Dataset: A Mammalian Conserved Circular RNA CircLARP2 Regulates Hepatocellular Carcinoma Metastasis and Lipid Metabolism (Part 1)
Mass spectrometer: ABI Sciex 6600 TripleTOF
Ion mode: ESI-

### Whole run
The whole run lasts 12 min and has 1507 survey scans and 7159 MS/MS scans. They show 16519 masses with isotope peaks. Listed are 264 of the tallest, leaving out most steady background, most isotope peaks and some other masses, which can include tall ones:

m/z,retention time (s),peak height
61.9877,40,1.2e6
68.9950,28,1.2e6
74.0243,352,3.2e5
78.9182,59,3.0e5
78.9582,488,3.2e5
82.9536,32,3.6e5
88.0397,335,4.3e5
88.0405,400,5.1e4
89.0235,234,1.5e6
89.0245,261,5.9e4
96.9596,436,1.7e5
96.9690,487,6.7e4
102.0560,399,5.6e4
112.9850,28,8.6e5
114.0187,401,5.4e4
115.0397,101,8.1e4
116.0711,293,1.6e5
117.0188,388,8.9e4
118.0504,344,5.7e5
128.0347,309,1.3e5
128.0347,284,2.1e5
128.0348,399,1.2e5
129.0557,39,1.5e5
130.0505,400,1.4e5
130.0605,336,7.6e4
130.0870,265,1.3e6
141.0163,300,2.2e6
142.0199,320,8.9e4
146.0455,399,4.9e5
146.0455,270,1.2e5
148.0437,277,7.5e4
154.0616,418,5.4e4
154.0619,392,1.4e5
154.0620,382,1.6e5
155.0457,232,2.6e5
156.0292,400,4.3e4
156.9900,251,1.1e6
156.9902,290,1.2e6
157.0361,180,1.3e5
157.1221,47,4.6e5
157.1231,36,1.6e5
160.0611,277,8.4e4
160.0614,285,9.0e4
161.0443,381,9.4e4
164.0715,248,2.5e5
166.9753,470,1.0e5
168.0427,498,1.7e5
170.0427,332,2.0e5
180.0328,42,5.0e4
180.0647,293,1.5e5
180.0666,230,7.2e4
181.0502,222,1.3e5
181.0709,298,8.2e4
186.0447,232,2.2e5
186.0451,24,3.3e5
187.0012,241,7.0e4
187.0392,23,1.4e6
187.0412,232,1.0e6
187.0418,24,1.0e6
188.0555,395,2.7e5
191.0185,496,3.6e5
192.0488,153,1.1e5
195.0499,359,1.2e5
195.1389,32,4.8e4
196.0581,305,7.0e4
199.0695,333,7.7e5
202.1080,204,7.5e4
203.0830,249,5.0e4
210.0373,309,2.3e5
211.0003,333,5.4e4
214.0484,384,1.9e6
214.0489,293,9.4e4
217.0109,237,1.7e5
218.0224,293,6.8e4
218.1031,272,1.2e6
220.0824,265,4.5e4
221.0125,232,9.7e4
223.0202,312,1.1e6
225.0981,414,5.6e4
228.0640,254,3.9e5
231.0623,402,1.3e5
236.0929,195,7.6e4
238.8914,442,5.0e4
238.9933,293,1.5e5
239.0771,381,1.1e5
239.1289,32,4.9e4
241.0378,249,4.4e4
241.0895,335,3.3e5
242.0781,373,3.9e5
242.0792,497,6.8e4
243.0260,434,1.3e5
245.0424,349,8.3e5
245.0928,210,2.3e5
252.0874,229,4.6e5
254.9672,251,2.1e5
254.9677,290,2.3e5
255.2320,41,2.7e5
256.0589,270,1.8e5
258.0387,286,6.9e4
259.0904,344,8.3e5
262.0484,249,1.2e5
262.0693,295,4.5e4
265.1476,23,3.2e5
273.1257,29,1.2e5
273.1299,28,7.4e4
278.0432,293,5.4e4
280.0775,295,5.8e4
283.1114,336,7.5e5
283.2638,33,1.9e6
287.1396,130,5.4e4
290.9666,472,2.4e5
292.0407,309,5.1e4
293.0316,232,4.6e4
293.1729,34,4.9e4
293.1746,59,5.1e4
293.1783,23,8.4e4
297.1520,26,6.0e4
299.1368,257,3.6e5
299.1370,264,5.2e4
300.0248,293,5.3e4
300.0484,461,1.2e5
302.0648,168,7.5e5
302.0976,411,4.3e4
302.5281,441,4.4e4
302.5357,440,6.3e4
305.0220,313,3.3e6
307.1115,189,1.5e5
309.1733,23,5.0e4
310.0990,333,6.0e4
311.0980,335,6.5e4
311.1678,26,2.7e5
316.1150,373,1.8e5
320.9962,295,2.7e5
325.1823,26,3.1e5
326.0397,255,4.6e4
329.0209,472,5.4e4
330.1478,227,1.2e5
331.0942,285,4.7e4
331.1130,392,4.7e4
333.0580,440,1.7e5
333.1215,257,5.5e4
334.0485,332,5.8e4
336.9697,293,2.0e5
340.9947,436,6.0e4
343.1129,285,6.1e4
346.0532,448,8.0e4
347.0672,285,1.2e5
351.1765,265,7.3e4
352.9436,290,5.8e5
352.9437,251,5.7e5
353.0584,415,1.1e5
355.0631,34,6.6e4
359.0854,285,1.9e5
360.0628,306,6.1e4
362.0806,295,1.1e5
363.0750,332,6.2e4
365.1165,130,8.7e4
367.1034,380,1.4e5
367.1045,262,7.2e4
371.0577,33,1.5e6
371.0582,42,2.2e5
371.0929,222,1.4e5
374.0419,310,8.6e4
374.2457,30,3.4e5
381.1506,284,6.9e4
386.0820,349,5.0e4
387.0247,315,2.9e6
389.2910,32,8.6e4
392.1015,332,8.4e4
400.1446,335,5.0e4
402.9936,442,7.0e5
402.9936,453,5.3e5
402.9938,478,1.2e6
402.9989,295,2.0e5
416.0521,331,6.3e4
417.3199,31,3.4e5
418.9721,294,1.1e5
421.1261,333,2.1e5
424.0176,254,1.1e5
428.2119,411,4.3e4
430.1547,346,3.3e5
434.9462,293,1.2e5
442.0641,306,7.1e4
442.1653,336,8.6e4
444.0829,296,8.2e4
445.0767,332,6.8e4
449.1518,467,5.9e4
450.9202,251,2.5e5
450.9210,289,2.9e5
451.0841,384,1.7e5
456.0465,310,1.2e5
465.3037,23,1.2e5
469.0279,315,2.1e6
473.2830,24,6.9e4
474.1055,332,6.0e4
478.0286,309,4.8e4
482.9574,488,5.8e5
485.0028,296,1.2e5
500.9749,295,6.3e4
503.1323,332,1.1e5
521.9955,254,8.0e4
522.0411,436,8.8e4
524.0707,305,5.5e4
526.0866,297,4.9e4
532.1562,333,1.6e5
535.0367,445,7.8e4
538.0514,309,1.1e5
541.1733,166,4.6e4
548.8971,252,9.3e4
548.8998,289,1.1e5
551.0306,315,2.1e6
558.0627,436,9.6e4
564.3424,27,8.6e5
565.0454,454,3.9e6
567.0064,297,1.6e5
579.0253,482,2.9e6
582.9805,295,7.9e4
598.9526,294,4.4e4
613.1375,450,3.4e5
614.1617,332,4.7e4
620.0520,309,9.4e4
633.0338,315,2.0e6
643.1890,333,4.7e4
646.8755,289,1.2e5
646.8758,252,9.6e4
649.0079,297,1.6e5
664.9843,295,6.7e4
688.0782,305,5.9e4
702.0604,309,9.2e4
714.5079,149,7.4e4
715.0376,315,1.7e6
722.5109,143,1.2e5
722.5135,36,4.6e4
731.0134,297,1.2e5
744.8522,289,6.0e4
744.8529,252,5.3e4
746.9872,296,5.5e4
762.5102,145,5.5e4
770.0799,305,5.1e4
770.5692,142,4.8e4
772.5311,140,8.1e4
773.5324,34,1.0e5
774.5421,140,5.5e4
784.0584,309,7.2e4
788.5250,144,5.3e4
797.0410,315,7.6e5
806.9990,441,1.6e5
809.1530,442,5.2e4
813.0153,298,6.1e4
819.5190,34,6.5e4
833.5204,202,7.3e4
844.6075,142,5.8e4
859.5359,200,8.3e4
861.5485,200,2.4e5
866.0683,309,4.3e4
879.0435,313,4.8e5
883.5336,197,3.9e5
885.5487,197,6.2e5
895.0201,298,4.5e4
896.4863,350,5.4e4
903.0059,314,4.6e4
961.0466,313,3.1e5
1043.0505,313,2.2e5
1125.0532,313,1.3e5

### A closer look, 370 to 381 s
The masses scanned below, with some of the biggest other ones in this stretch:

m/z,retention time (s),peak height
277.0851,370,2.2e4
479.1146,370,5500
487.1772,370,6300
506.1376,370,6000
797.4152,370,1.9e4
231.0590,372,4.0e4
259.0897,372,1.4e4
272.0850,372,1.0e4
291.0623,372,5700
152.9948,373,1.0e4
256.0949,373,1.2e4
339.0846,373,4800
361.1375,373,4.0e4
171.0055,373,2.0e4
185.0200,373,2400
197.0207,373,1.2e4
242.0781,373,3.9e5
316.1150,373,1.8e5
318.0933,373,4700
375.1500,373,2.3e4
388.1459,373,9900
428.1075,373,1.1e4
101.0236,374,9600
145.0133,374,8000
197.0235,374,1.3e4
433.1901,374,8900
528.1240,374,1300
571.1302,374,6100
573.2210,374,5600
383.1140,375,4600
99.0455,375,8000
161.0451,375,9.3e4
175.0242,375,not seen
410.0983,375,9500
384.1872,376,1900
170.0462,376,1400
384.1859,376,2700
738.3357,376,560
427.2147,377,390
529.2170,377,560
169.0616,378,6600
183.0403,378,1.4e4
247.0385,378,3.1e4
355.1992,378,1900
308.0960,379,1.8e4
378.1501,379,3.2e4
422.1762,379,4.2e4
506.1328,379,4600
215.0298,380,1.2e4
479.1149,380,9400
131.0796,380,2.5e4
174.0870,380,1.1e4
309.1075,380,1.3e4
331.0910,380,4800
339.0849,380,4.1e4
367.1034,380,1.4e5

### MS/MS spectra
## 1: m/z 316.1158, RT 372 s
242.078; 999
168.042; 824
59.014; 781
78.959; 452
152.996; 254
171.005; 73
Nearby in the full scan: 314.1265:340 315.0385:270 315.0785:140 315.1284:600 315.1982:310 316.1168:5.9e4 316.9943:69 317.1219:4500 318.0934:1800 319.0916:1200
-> C8H20NO6P, seen as [M+CH3COO]-; assigned to Glycero-3-phosphocholine, C[N+](C)(C)CCOP(=O)([O-])OCC(O)CO. (p = 0.99).
Structure candidates for C8H20NO6P [M+CH3COO]-, most likely first:
  Glycero-3-phosphocholine, C[N+](C)(C)CCOP(=O)([O-])OCC(O)CO (0.99)
  something else (0.01)
Peak assignments:
  59.014 C2H3O2-
  78.959 O3P- metaphosphate
  152.996 C3H6O5P- glycerophosphate minus water
  168.042 C4H11NO4P-
  171.005 C3H8O6P-
  242.078 C7H17NO6P- loss of C3H6O2

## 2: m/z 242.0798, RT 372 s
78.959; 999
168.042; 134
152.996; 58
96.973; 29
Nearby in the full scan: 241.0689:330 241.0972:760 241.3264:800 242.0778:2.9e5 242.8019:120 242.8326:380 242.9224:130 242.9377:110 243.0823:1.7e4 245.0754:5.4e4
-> Composition C7H17NO6P-; not identified further. (p = 1.00).
Peak assignments:
  78.959 O3P-
  152.996 C3H6O5P- loss of C4H11NO
  168.042 C4H11NO4P- loss of C3H6O2

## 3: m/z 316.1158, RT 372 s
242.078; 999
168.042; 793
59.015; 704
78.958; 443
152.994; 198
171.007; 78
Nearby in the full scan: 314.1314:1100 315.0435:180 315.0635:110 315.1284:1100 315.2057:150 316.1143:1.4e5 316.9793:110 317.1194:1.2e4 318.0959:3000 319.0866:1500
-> C8H20NO6P, seen as [M+CH3COO]-; assigned to Glycero-3-phosphocholine, C[N+](C)(C)CCOP(=O)([O-])OCC(O)CO. (p = 0.99).
Structure candidates for C8H20NO6P [M+CH3COO]-, most likely first:
  Glycero-3-phosphocholine, C[N+](C)(C)CCOP(=O)([O-])OCC(O)CO (0.99)
  something else (0.01)
Peak assignments:
  59.015 C2H3O2-
  78.958 O3P- metaphosphate
  152.994 C3H6O5P- glycerophosphate minus water
  168.042 C4H11NO4P-
  242.078 C7H17NO6P- loss of C3H6O2

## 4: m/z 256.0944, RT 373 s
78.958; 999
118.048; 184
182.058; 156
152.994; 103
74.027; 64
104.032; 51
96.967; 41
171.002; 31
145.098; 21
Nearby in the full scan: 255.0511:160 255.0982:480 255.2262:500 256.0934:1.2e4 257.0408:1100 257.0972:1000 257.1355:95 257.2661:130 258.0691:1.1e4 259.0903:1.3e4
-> Comes out with scan 1, and the two masses fit one molecule, C8H20NO6P, as [M+CH3COO]- there and [M-H]- here. Neutral formula C8H20NO6P ([M-H]-); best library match Glycero-3-phosphocholine, SMILES C[N+](C)(C)CCOP(=O)([O-])OCC(O)CO. Regioisomers cannot be ruled out by MS2.
Peak assignments:
  78.958 O3P- metaphosphate
  152.994 C3H6O5P- glycerophosphate minus water
  182.058 C5H13NO4P- loss of C3H6O2

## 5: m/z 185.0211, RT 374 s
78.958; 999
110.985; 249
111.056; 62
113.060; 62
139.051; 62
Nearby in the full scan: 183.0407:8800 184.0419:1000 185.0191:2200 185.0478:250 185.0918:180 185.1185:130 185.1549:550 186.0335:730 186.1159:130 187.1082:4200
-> Tentative composition C4H10O6P-. This scan alone may not settle the call. (p = 0.89).
Peak assignments:
  78.958 O3P-
  110.985 CH4O4P- loss of C3H6O2

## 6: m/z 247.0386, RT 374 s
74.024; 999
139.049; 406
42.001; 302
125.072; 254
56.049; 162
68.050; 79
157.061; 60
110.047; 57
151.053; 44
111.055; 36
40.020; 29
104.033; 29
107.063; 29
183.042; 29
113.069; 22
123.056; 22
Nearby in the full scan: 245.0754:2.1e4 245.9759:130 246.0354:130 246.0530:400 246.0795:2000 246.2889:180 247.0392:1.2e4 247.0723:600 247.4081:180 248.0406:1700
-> Likely formula C8H12N2O5S ([M-H]-, ion C8H11N2O5S-). (p = 0.99). Likely class: Carboxylic acids and derivatives.
Peak assignments:
  56.049 C3H6N-
  68.050 C4H6N-
  74.024 C2H4NO2-
  125.072 C6H9N2O-
  157.061 C6H9N2O3- loss of C2H2O2S

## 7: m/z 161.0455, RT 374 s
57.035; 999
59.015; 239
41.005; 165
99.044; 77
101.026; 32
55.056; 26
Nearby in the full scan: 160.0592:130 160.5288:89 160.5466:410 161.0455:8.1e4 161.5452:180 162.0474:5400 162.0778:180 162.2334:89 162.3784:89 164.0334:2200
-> Composition C6H9O5-; not identified further. (p = 1.00).
Peak assignments:
  57.035 C3H5O-
  59.015 C2H3O2-
  99.044 C5H7O2- loss of CH2O3

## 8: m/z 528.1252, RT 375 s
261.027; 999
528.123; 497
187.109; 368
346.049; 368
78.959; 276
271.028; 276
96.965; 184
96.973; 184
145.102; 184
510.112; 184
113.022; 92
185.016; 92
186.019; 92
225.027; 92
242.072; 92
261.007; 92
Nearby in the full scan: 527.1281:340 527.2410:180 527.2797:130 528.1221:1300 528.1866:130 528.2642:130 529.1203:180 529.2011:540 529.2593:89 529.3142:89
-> Neutral losses: H2O to 510.112. Small ions: 145.102 C11H13-.

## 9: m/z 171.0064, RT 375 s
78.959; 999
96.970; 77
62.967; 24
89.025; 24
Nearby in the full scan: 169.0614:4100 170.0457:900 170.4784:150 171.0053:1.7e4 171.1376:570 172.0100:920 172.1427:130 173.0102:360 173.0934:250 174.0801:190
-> Tentative composition C3H8O6P-. This ion alone may not settle the call. (p = 0.89).
Peak assignments:
  78.959 O3P- loss of C3H8O3
  96.970 H2O4P- loss of C3H6O2

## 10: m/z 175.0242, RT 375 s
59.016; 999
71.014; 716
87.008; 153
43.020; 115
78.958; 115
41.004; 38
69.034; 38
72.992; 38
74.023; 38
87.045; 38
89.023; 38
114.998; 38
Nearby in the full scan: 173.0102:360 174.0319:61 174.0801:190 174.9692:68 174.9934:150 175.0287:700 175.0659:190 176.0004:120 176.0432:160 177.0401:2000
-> Likely formula C6H8O6 ([M-H]-, ion C6H7O6-). Some main peaks are unassigned, so the spectrum may be mixed.

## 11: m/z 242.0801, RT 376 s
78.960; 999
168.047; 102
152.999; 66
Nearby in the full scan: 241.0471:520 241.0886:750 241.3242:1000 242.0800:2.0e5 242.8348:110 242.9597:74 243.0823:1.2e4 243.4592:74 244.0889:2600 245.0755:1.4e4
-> Composition C7H17NO6P-; not identified further. (p = 1.00).
Peak assignments:
  78.960 O3P-

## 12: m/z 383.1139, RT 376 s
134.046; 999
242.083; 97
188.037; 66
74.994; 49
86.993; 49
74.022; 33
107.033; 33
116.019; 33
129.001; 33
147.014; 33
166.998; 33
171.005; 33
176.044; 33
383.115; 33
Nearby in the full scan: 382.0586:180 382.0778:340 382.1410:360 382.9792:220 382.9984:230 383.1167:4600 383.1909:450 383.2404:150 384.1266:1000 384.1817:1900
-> C14H20N6O5S, [M-H]-: S-adenosylhomocysteine or an isomer (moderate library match). C(SCCC(N)C(=O)O)C1OC(n2cnc3c(N)ncnc32)C(O)C1O.
Peak assignments:
  129.001 C5H5O2S-
  188.037 C7H10NO3S-
  383.115 C14H19N6O5S- (precursor)

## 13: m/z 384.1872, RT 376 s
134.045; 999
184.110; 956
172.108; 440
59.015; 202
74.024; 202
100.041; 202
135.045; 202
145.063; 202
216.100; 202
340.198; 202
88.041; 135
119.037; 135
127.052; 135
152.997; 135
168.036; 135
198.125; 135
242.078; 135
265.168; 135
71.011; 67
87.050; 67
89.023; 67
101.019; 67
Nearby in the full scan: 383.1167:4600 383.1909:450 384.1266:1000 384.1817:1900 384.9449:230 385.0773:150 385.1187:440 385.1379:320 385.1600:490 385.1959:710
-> Neutral losses: CO2 to 340.198. Small ions: 100.041 C4H6NO2-, 89.023 C3H5O3-, 88.041 C3H6NO2-, 74.024 C2H4NO2-, 59.015 C2H3O2-.

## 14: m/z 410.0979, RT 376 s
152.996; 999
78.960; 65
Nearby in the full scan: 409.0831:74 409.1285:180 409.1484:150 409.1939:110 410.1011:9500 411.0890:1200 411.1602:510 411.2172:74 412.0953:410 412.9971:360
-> Formula candidates: C20H19ClF2NO4-, score 0.34.

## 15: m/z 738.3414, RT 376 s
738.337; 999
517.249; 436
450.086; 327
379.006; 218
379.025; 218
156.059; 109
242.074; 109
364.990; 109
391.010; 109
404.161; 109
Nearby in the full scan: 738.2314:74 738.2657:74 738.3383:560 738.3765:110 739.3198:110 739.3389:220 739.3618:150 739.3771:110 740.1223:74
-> Formula candidates: C33H57NO15P-, score 0.25; C40H53NO10P-, score 0.18.

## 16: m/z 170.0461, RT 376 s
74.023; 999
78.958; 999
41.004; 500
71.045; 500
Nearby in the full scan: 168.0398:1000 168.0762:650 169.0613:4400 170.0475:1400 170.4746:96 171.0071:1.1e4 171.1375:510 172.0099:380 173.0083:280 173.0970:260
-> Composition C7H8NO4-; not identified further. Possibly formed in the source. (p = 0.92).
Peak assignments:
  41.004 C2HO-
  74.023 C2H4NO2- loss of C5H4O2

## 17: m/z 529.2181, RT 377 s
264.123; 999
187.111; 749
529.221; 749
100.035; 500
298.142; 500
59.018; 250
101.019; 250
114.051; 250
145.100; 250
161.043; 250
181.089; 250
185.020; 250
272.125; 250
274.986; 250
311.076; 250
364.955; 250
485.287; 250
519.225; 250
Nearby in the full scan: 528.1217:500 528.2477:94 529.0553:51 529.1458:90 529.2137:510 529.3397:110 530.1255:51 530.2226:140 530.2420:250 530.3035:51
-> Not annotated.

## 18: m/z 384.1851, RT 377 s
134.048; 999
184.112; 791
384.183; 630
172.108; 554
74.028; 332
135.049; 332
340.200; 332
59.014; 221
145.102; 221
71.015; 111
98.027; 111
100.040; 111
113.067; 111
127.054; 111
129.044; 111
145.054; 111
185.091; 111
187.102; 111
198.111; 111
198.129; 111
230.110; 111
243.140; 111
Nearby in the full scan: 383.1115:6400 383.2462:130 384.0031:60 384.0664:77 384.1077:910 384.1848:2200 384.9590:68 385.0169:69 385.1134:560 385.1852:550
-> Small ions: 145.102 C11H13-, 71.015 C3H3O2-, 59.014 C2H3O2-.

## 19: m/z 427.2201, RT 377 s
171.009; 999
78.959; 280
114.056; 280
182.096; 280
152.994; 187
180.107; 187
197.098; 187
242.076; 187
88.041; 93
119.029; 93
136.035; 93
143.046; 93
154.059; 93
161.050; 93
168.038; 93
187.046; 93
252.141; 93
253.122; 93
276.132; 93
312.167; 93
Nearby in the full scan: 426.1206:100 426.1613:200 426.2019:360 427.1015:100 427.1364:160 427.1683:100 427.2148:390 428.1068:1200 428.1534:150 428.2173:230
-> Small ions: 114.056 C5H8NO2-, 88.041 C3H6NO2-.

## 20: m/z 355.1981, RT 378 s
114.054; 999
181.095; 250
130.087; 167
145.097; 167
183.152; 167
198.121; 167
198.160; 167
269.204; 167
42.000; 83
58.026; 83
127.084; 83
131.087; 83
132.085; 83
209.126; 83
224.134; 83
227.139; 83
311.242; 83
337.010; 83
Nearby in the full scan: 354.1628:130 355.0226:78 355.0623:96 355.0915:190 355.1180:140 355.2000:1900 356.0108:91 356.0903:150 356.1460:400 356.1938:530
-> Tentative composition C16H27N4O5-. This scan alone may not settle the call. (p = 0.71).
Peak assignments:
  42.000 CNO-
  130.087 C6H12NO2-
  145.097 C6H13N2O2-
  181.095 C4H13N4O4-
  198.160 C10H20N3O-
  209.126 C6H17N4O4-
  227.139 C11H19N2O3-

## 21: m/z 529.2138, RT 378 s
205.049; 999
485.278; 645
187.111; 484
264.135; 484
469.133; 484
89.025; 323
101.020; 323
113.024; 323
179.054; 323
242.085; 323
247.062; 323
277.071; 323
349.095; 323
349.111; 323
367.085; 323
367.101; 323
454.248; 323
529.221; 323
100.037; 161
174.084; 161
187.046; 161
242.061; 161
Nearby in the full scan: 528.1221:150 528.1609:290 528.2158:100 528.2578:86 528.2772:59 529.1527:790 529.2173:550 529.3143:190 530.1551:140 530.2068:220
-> Small ions: 113.024 C5H5O3-. The spectrum may be mixed.

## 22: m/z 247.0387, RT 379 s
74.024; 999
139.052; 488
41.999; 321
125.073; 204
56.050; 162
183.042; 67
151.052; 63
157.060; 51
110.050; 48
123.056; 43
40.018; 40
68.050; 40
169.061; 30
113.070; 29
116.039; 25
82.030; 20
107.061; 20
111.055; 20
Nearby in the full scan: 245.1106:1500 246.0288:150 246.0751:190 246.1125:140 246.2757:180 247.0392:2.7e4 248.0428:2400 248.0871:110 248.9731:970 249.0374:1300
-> Likely formula C8H12N2O5S ([M-H]-, ion C8H11N2O5S-). (p = 0.99).
Peak assignments:
  40.018 C2H2N-
  41.999 CNO-
  56.050 C3H6N-
  74.024 C2H4NO2-
  123.056 C6H7N2O-
  151.052 C7H7N2O2- loss of CH4O3S
  183.042 C7H7N2O4- loss of CH4OS

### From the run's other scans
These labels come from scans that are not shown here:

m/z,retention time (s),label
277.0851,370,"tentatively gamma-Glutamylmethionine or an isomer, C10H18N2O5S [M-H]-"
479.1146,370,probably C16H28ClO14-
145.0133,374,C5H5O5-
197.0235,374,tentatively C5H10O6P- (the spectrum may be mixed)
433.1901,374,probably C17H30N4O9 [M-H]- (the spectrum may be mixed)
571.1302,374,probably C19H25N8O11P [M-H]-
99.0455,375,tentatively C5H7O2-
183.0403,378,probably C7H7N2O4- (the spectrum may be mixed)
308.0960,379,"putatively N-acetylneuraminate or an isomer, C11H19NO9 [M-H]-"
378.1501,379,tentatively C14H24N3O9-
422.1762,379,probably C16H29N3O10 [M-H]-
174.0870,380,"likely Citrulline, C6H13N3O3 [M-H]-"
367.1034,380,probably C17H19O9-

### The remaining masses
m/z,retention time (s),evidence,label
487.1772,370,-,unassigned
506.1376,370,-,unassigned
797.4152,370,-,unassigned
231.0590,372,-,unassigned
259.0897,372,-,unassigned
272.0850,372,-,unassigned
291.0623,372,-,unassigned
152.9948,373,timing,probably an in-source fragment of the molecule that gives 316.1150 (Glycero-3-phosphocholine)
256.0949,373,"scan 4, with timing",probably [M-H]- of the molecule that gives 316.1150 (Glycero-3-phosphocholine)
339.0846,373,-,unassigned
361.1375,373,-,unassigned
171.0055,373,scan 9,tentatively C3H8O6P-
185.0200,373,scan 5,tentatively C4H10O6P-
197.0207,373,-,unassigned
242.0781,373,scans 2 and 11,C7H17NO6P-
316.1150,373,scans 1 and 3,"Glycero-3-phosphocholine, C8H20NO6P [M+CH3COO]-"
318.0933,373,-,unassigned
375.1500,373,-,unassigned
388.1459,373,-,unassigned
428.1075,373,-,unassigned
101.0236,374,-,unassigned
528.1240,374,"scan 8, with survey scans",probably an isotope peak of 526.1247
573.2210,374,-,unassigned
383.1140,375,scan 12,"tentatively S-adenosylhomocysteine or an isomer, C14H20N6O5S [M-H]-"
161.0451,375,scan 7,C6H9O5-
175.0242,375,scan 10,"probably C6H8O6 [M-H]- (the spectrum may be mixed) (not in the survey scan, so doubtful)"
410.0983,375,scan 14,unassigned
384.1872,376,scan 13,unassigned
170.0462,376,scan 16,probably C7H8NO4-
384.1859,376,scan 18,unassigned
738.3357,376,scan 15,unassigned
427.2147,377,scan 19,unassigned
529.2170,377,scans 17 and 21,unassigned
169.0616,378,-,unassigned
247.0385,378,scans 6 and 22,probably C8H12N2O5S [M-H]-
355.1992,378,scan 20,tentatively C16H27N4O5-
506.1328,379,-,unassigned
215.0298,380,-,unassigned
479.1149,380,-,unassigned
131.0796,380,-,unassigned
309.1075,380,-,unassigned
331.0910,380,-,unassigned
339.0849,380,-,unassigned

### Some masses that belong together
- At 373 s, 3 masses probably come from one molecule, Glycero-3-phosphocholine (C8H20NO6P): 316.1150 [M+CH3COO]-, 256.0949 [M-H]- and 152.9948 fragment.